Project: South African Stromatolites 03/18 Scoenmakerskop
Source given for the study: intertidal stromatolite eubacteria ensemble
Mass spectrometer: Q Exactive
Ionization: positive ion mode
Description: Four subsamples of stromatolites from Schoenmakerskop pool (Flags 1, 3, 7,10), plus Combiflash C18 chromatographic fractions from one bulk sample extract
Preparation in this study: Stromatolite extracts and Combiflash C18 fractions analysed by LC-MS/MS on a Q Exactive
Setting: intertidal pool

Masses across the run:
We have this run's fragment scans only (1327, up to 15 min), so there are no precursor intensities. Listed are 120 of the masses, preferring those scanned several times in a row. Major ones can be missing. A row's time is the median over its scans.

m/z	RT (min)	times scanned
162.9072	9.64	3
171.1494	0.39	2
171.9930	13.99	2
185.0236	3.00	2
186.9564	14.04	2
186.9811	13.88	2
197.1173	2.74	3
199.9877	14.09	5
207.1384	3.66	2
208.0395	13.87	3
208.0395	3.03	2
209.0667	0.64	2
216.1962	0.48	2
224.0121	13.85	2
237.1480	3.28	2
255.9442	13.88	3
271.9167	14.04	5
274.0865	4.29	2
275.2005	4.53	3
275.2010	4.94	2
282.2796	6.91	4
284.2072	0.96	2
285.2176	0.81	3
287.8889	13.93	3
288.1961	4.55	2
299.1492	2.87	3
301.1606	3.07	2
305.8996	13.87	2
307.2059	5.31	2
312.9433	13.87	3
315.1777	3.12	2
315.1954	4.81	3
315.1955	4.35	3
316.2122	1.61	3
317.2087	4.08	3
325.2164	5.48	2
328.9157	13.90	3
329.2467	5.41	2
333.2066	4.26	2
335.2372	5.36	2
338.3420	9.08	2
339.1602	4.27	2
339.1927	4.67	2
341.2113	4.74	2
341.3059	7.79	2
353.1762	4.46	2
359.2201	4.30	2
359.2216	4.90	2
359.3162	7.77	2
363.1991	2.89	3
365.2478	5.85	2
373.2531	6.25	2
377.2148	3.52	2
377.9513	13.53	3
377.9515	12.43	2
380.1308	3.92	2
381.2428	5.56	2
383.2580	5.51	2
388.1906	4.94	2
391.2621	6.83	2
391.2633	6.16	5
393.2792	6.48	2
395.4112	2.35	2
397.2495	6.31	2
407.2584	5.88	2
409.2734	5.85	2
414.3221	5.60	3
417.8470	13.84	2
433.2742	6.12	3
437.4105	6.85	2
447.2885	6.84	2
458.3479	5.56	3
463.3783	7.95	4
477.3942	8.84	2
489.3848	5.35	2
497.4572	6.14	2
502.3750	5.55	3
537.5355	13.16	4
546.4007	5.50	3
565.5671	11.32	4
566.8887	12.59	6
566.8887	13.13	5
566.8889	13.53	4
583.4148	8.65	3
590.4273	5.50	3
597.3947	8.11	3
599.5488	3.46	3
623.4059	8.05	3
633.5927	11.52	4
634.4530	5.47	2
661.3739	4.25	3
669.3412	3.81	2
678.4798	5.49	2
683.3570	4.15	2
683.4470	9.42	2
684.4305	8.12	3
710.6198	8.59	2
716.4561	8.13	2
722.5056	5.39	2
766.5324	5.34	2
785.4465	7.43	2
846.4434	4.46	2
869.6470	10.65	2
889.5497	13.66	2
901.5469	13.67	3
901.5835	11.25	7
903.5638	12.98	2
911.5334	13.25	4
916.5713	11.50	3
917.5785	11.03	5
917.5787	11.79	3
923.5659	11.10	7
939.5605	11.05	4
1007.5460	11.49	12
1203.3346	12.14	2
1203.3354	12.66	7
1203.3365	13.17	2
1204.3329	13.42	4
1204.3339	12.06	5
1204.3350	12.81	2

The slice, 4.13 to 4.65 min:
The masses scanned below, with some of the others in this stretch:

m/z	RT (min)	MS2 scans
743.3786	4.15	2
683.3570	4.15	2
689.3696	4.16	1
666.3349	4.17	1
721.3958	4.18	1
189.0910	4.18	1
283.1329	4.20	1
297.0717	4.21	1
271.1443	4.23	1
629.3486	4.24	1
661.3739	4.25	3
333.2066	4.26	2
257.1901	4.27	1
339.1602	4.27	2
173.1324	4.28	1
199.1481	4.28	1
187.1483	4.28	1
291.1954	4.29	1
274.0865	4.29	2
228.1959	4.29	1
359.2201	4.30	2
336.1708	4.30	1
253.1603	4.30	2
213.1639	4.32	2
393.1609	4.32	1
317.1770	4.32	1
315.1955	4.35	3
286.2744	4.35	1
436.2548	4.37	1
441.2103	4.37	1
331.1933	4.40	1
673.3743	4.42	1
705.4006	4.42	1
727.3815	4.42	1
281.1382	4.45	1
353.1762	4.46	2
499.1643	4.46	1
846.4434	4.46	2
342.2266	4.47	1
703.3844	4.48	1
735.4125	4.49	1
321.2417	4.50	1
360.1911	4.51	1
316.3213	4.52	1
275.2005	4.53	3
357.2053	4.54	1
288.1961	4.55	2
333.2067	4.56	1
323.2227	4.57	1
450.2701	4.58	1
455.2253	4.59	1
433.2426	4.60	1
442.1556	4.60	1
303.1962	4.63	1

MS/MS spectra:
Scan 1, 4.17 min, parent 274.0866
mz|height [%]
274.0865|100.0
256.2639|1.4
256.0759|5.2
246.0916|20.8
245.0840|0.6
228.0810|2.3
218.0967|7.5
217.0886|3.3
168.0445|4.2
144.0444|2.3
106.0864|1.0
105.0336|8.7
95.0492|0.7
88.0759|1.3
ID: Composition C18H12NO2+; not identified further.
Assigned peaks:
274.0865 = C18H12NO2+ (precursor)
256.0759 = C18H10NO+
246.0916 = C17H12NO+
228.0810 = C17H10N+
218.0967 = C16H12N+
217.0886 = C16H11N+•
168.0445 = C11H6NO+
144.0444 = C9H6NO+
105.0336 = C7H5O+

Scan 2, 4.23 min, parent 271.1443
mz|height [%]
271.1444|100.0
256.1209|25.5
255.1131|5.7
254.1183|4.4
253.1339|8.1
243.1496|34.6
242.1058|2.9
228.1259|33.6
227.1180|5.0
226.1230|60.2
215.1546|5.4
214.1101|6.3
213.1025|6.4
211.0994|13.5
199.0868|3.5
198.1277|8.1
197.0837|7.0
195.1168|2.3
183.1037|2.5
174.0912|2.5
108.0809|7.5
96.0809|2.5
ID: C16H19N2O2+; most likely C16H18N2O2 as [M+H]+. No structure assigned.
Assigned peaks:
271.1444 = C16H19N2O2+ (precursor)
256.1209 = C15H16N2O2+•
255.1131 = C15H15N2O2+
254.1183 = C16H16NO2+
253.1339 = C16H17N2O+
243.1496 = C15H19N2O+
228.1259 = C14H16N2O+•
227.1180 = C14H15N2O+
226.1230 = C15H16NO+
215.1546 = C14H19N2+
214.1101 = C13H14N2O+•
213.1025 = C13H13N2O+
211.0994 = C14H13NO+•
199.0868 = C12H11N2O+
198.1277 = C14H16N+
197.0837 = C13H11NO+•
174.0912 = C11H12NO+
108.0809 = C7H10N+
96.0809 = C6H10N+

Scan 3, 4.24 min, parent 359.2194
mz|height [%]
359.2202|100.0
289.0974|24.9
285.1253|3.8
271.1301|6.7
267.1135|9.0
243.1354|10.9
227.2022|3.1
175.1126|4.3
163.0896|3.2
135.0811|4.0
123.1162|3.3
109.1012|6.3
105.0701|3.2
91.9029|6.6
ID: Tentative composition C20H32NaO4+.

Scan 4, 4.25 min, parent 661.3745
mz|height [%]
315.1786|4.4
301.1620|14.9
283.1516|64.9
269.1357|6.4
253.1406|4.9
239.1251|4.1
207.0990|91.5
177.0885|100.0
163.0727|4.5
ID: Ranked ion formulas (unconfirmed): C38H54NaO8+ 0.10. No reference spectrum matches.

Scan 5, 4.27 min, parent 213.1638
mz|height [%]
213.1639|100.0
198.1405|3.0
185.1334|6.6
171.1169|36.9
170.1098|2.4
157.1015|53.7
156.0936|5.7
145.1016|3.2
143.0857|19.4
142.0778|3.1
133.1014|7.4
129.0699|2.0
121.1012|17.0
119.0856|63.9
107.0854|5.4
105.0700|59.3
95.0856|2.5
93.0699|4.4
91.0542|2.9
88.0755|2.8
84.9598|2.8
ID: Composition C16H21+; not identified further.
Assigned peaks:
213.1639 = C16H21+ (precursor)
185.1334 = C14H17+
171.1169 = C13H15+
157.1015 = C12H13+
145.1016 = C11H13+
143.0857 = C11H11+
133.1014 = C10H13+
121.1012 = C9H13+
119.0856 = C9H11+
107.0854 = C8H11+
105.0700 = C8H9+
93.0699 = C7H9+
91.0542 = C7H7+

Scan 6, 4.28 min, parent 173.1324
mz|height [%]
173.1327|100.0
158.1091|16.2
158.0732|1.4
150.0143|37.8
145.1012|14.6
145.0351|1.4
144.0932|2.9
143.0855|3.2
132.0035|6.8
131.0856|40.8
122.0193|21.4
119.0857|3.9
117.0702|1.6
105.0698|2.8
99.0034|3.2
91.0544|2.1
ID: Composition C13H17+; not identified further.
Assigned peaks:
173.1327 = C13H17+ (precursor)
158.1091 = C12H14+•
145.1012 = C11H13+
143.0855 = C11H11+
131.0856 = C10H11+
119.0857 = C9H11+
105.0698 = C8H9+
91.0544 = C7H7+
Candidates, with the chance of each:
4,6,7-trimethyl-1,2,3,4-tetrahydronaphthalen-1-ol, Cc1cc2c(cc1C)C(O)CCC2C as [M+H-H2O]+, p=5%
2,2,4,7-tetramethyl-1,3-dihydroinden-1-ol, Cc1ccc(C)c2c1CC(C)(C)C2O as [M+H-H2O]+, p=4%
1,1,6-Trimethyl-1,2-dihydronaphthalene, Cc1ccc2c(c1)C=CCC2(C)C as [M+H]+, p=3%
something else, p=88%

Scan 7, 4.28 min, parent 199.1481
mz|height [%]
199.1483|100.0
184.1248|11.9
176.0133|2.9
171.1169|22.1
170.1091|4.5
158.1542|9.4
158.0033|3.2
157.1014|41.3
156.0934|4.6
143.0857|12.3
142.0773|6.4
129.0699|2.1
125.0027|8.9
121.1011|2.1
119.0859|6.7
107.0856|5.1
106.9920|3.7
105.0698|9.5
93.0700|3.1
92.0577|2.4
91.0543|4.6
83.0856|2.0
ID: Composition C15H19+; not identified further.
Assigned peaks:
199.1483 = C15H19+ (precursor)
184.1248 = C14H16+•
171.1169 = C13H15+
170.1091 = C13H14+•
157.1014 = C12H13+
156.0934 = C12H12+•
143.0857 = C11H11+
142.0773 = C11H10+•
129.0699 = C10H9+
121.1011 = C9H13+
119.0859 = C9H11+
107.0856 = C8H11+
105.0698 = C8H9+
93.0700 = C7H9+
91.0543 = C7H7+
83.0856 = C6H11+

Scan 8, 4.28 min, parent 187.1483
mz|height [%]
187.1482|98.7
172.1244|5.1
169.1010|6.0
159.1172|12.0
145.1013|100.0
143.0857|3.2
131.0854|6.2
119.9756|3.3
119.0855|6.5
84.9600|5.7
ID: Composition C14H19+; not identified further.
Assigned peaks:
187.1482 = C14H19+ (precursor)
159.1172 = C12H15+
145.1013 = C11H13+
131.0854 = C10H11+
119.0855 = C9H11+

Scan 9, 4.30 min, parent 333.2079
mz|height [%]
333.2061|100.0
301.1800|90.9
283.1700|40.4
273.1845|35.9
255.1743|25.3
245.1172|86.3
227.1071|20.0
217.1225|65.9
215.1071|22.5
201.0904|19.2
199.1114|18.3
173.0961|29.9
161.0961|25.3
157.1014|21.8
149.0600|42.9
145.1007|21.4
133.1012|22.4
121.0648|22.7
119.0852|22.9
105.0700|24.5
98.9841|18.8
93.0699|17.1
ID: Tentative composition C20H29O4+. Another ion of the same compound would help confirm this.
Assigned peaks:
333.2061 = C20H29O4+ (precursor)
301.1800 = C19H25O3+
283.1700 = C19H23O2+
273.1845 = C18H25O2+
255.1743 = C18H23O+
245.1172 = C15H17O3+
217.1225 = C14H17O2+
215.1071 = C14H15O2+
201.0904 = C13H13O2+
199.1114 = C14H15O+
173.0961 = C12H13O+
161.0961 = C11H13O+
157.1014 = C12H13+
149.0600 = C9H9O2+
145.1007 = C11H13+
133.1012 = C10H13+
121.0648 = C8H9O+
119.0852 = C9H11+
105.0700 = C8H9+
93.0699 = C7H9+

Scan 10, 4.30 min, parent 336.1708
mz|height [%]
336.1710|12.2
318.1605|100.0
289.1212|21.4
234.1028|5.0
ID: C20H22N3O2+; most likely C20H21N3O2 as [M+H]+. No structure assigned.
Assigned peaks:
336.1710 = C20H22N3O2+ (precursor)
318.1605 = C20H20N3O+
289.1212 = C18H15N3O+•
234.1028 = C15H12N3+

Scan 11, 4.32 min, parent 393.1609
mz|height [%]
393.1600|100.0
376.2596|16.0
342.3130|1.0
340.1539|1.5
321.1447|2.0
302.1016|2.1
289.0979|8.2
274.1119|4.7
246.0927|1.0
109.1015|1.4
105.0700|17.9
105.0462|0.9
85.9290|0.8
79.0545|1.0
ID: By mass alone: 109.1015 C8H13+, 105.0700 C8H9+, 79.0545 C6H7+. Formula: undetermined. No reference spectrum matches.

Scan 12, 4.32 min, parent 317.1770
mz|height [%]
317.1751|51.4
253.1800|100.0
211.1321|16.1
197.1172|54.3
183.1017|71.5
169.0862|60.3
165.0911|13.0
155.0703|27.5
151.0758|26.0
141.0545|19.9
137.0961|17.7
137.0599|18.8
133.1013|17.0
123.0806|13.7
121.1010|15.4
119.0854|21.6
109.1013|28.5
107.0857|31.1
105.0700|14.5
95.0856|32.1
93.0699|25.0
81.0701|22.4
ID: By mass alone: 155.0703 C8H11O3+, 137.0961 C9H13O+, 133.1013 C10H13+, 123.0806 C8H11O+, 121.1010 C9H13+, 119.0854 C9H11+, 109.1013 C8H13+, 107.0857 C8H11+, 105.0700 C8H9+, 95.0856 C7H11+, 93.0699 C7H9+, 81.0701 C6H9+. Formula: undetermined. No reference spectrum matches.

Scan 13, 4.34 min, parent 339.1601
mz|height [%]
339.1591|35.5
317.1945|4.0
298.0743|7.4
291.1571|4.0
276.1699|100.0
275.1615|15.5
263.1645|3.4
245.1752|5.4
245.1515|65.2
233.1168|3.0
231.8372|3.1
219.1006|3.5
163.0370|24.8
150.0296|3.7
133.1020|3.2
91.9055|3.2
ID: Formula: undetermined. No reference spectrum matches.

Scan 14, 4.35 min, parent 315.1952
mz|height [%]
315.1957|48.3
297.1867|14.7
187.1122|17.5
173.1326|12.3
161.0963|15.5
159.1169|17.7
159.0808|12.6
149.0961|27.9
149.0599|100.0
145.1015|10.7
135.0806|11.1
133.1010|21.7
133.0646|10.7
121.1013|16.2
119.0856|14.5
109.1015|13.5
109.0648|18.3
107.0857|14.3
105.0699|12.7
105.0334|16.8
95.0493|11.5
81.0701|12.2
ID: Composition C20H27O3+; not identified further.
Assigned peaks:
315.1957 = C20H27O3+ (precursor)
187.1122 = C13H15O+
173.1326 = C13H17+
161.0963 = C11H13O+
159.1169 = C12H15+
159.0808 = C11H11O+
149.0961 = C10H13O+
149.0599 = C9H9O2+
145.1015 = C11H13+
135.0806 = C9H11O+
133.1010 = C10H13+
133.0646 = C9H9O+
121.1013 = C9H13+
119.0856 = C9H11+
109.1015 = C8H13+
109.0648 = C7H9O+
107.0857 = C8H11+
105.0699 = C8H9+
105.0334 = C7H5O+
95.0493 = C6H7O+
81.0701 = C6H9+

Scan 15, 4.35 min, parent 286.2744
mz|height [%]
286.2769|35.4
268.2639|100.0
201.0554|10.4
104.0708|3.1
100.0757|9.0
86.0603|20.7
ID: C17H36NO2+; most likely C17H35NO2 as [M+H]+. No structure assigned.
Assigned peaks:
286.2769 = C17H36NO2+ (precursor)
268.2639 = C17H34NO+
100.0757 = C5H10NO+
86.0603 = C4H8NO+

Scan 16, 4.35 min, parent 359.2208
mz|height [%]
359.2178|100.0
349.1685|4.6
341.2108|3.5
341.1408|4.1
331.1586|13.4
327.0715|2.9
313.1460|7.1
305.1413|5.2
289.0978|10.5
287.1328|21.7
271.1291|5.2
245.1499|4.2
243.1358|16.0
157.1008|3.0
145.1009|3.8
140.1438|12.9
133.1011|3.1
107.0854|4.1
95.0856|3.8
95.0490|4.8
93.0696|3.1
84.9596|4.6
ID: Neutral losses: H2O to 341.2108. By mass alone: 157.1008 C12H13+, 145.1009 C11H13+, 140.1438 C9H18N+, 133.1011 C10H13+, 107.0854 C8H11+, 95.0856 C7H11+, 93.0696 C7H9+. Formula: undetermined. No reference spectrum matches.

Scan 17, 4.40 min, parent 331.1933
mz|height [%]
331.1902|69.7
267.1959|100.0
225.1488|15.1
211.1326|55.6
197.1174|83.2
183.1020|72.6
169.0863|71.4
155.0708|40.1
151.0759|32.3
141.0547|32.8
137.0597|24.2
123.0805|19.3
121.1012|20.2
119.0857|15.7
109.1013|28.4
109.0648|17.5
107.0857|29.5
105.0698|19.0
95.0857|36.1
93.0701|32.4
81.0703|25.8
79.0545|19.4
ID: By mass alone: 155.0708 C8H11O3+, 141.0547 C7H9O3+, 123.0805 C8H11O+, 121.1012 C9H13+, 119.0857 C9H11+, 109.1013 C8H13+, 109.0648 C7H9O+, 107.0857 C8H11+, 105.0698 C8H9+, 95.0857 C7H11+, 93.0701 C7H9+, 81.0703 C6H9+, 79.0545 C6H7+. Ranked ion formulas (unconfirmed): C17H31O4S+ 0.33. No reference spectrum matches.

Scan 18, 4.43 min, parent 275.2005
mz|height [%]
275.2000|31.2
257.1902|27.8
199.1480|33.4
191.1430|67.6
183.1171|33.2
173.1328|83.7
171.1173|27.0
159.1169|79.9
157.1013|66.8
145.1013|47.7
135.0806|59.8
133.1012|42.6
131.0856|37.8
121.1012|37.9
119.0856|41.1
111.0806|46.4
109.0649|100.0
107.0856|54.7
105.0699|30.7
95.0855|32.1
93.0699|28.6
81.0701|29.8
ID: Composition C18H27O2+; not identified further.
Assigned peaks:
275.2000 = C18H27O2+ (precursor)
257.1902 = C18H25O+
199.1480 = C15H19+
191.1430 = C13H19O+
173.1328 = C13H17+
171.1173 = C13H15+
159.1169 = C12H15+
157.1013 = C12H13+
145.1013 = C11H13+
135.0806 = C9H11O+
133.1012 = C10H13+
131.0856 = C10H11+
121.1012 = C9H13+
119.0856 = C9H11+
111.0806 = C7H11O+
109.0649 = C7H9O+
107.0856 = C8H11+
105.0699 = C8H9+
95.0855 = C7H11+
93.0699 = C7H9+
81.0701 = C6H9+

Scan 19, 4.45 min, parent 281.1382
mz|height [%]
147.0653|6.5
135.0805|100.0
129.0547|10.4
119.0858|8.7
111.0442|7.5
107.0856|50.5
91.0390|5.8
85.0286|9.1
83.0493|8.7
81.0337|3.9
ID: Composition C15H21O5+; not identified further.
Assigned peaks:
147.0653 = C6H11O4+
135.0805 = C9H11O+
129.0547 = C6H9O3+
119.0858 = C9H11+
111.0442 = C6H7O2+
107.0856 = C8H11+
91.0390 = C3H7O3+
85.0286 = C4H5O2+
83.0493 = C5H7O+
Candidates for C15H22O6 [M+H-H2O]+, with the chance of each:
Cc1ccc(C2OC(CO)C(O)C(C(O)CO)O2)cc1C, p=9%
Cc1ccc(C2OCC(O)C(C(O)C(O)CO)O2)c(C)c1, p=5%
something else, p=86%

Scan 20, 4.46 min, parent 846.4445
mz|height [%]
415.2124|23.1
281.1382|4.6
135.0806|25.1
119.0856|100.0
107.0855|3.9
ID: By mass alone: 135.0806 C9H11O+, 119.0856 C9H11+. Formula: undetermined. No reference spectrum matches.

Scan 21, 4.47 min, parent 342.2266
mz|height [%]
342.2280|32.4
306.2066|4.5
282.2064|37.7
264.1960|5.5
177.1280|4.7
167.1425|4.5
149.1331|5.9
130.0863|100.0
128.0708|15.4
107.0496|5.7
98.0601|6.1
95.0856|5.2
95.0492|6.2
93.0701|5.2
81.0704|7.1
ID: Composition C18H32NO5+; not identified further. Likely class: Carboxylic acids and derivatives.
Assigned peaks:
342.2280 = C18H32NO5+ (precursor)
306.2066 = C18H28NO3+
282.2064 = C16H28NO3+
264.1960 = C16H26NO2+
177.1280 = C12H17O+
167.1425 = C11H19O+
149.1331 = C11H17+
130.0863 = C6H12NO2+
128.0708 = C6H10NO2+
107.0496 = C7H7O+
98.0601 = C5H8NO+
95.0856 = C7H11+
95.0492 = C6H7O+
93.0701 = C7H9+
81.0704 = C6H9+

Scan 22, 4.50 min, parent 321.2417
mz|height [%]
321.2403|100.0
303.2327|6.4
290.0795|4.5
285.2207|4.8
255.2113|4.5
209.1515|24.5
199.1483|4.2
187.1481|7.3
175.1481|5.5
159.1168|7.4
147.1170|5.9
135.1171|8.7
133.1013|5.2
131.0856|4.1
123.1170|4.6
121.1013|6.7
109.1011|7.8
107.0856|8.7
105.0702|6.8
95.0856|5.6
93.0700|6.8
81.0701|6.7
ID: Neutral losses: 2 H2O to 285.2207. By mass alone: 159.1168 C12H15+, 147.1170 C11H15+, 135.1171 C10H15+, 133.1013 C10H13+, 131.0856 C10H11+, 123.1170 C9H15+, 121.1013 C9H13+, 109.1011 C8H13+, 107.0856 C8H11+, 105.0702 C8H9+, 95.0856 C7H11+, 93.0700 C7H9+, 81.0701 C6H9+. Formula: undetermined. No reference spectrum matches.

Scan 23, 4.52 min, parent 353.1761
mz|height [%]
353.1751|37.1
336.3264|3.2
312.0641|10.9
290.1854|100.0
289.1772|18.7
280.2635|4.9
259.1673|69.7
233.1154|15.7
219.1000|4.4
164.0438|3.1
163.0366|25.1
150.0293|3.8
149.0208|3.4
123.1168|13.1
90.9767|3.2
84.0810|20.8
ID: By mass alone: 123.1168 C9H15+, 84.0810 C5H10N+. Formula: undetermined. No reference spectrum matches.

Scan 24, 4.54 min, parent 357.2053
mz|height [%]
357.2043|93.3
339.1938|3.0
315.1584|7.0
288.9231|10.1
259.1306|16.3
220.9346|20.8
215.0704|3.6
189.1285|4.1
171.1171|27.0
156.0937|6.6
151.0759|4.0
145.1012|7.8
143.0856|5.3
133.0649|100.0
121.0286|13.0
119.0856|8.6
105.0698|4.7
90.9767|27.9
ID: By mass alone: 171.1171 C13H15+, 145.1012 C11H13+, 143.0856 C11H11+, 119.0856 C9H11+. Formula: undetermined. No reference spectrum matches.

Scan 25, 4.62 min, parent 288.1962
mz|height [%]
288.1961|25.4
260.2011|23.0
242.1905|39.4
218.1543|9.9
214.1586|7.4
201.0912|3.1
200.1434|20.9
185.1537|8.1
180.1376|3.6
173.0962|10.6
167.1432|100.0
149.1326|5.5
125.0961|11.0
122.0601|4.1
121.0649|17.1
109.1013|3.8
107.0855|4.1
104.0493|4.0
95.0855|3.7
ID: Composition C18H26NO2+; not identified further.
Assigned peaks:
288.1961 = C18H26NO2+ (precursor)
260.2011 = C17H26NO+
242.1905 = C17H24N+
218.1543 = C14H20NO+
214.1586 = C15H20N+
200.1434 = C14H18N+
185.1537 = C11H21O2+
173.0962 = C12H13O+
167.1432 = C11H19O+
149.1326 = C11H17+
125.0961 = C8H13O+
122.0601 = C7H8NO+
121.0649 = C8H9O+
107.0855 = C8H11+
104.0493 = C7H6N+

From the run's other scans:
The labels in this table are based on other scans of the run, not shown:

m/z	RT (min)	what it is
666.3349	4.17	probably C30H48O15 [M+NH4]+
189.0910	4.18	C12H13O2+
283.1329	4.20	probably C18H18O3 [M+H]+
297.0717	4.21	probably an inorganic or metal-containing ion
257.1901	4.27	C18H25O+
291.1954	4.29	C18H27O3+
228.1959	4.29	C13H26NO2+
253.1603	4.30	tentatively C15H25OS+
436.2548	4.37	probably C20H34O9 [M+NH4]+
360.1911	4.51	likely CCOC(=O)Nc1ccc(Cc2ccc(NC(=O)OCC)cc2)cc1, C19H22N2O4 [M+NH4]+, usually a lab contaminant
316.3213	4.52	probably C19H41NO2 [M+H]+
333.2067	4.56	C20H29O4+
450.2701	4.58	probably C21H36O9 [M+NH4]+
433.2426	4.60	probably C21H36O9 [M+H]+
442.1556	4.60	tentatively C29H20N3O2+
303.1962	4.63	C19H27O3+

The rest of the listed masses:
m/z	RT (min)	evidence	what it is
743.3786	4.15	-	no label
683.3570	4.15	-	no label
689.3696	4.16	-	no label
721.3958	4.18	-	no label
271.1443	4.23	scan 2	probably C16H18N2O2 [M+H]+
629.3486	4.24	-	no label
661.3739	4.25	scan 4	no label
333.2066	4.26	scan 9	tentatively C20H29O4+
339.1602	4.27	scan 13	no label
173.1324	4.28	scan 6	C13H17+
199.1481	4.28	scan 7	C15H19+
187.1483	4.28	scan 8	C14H19+
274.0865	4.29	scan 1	C18H12NO2+
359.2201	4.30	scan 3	tentatively C20H32NaO4+
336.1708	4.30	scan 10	probably C20H21N3O2 [M+H]+
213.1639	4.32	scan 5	C16H21+
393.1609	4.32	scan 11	no label
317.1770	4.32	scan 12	no label
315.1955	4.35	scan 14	C20H27O3+
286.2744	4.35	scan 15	probably C17H35NO2 [M+H]+
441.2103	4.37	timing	probably [M+Na]+ of the molecule that gives 436.2548 (C20H34O9)
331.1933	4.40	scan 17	no label
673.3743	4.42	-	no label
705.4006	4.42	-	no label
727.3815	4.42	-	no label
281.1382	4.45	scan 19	C15H21O5+
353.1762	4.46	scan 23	no label
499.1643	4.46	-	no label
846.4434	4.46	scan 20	no label
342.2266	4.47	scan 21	C18H32NO5+
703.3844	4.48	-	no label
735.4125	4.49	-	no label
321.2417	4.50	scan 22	no label
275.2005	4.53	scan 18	C18H27O2+
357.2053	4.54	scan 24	no label
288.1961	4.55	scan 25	C18H26NO2+
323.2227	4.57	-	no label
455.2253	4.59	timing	probably [M+Na]+ of the molecule that gives 433.2426 (C21H36O9)

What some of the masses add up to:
- At 4.37 min, 2 masses probably come from one molecule, C20H34O9: 436.2548 [M+NH4]+ and 441.2103 [M+Na]+.
- At 4.60 min, 2 masses probably come from one molecule, C21H36O9: 433.2426 [M+H]+ and 455.2253 [M+Na]+.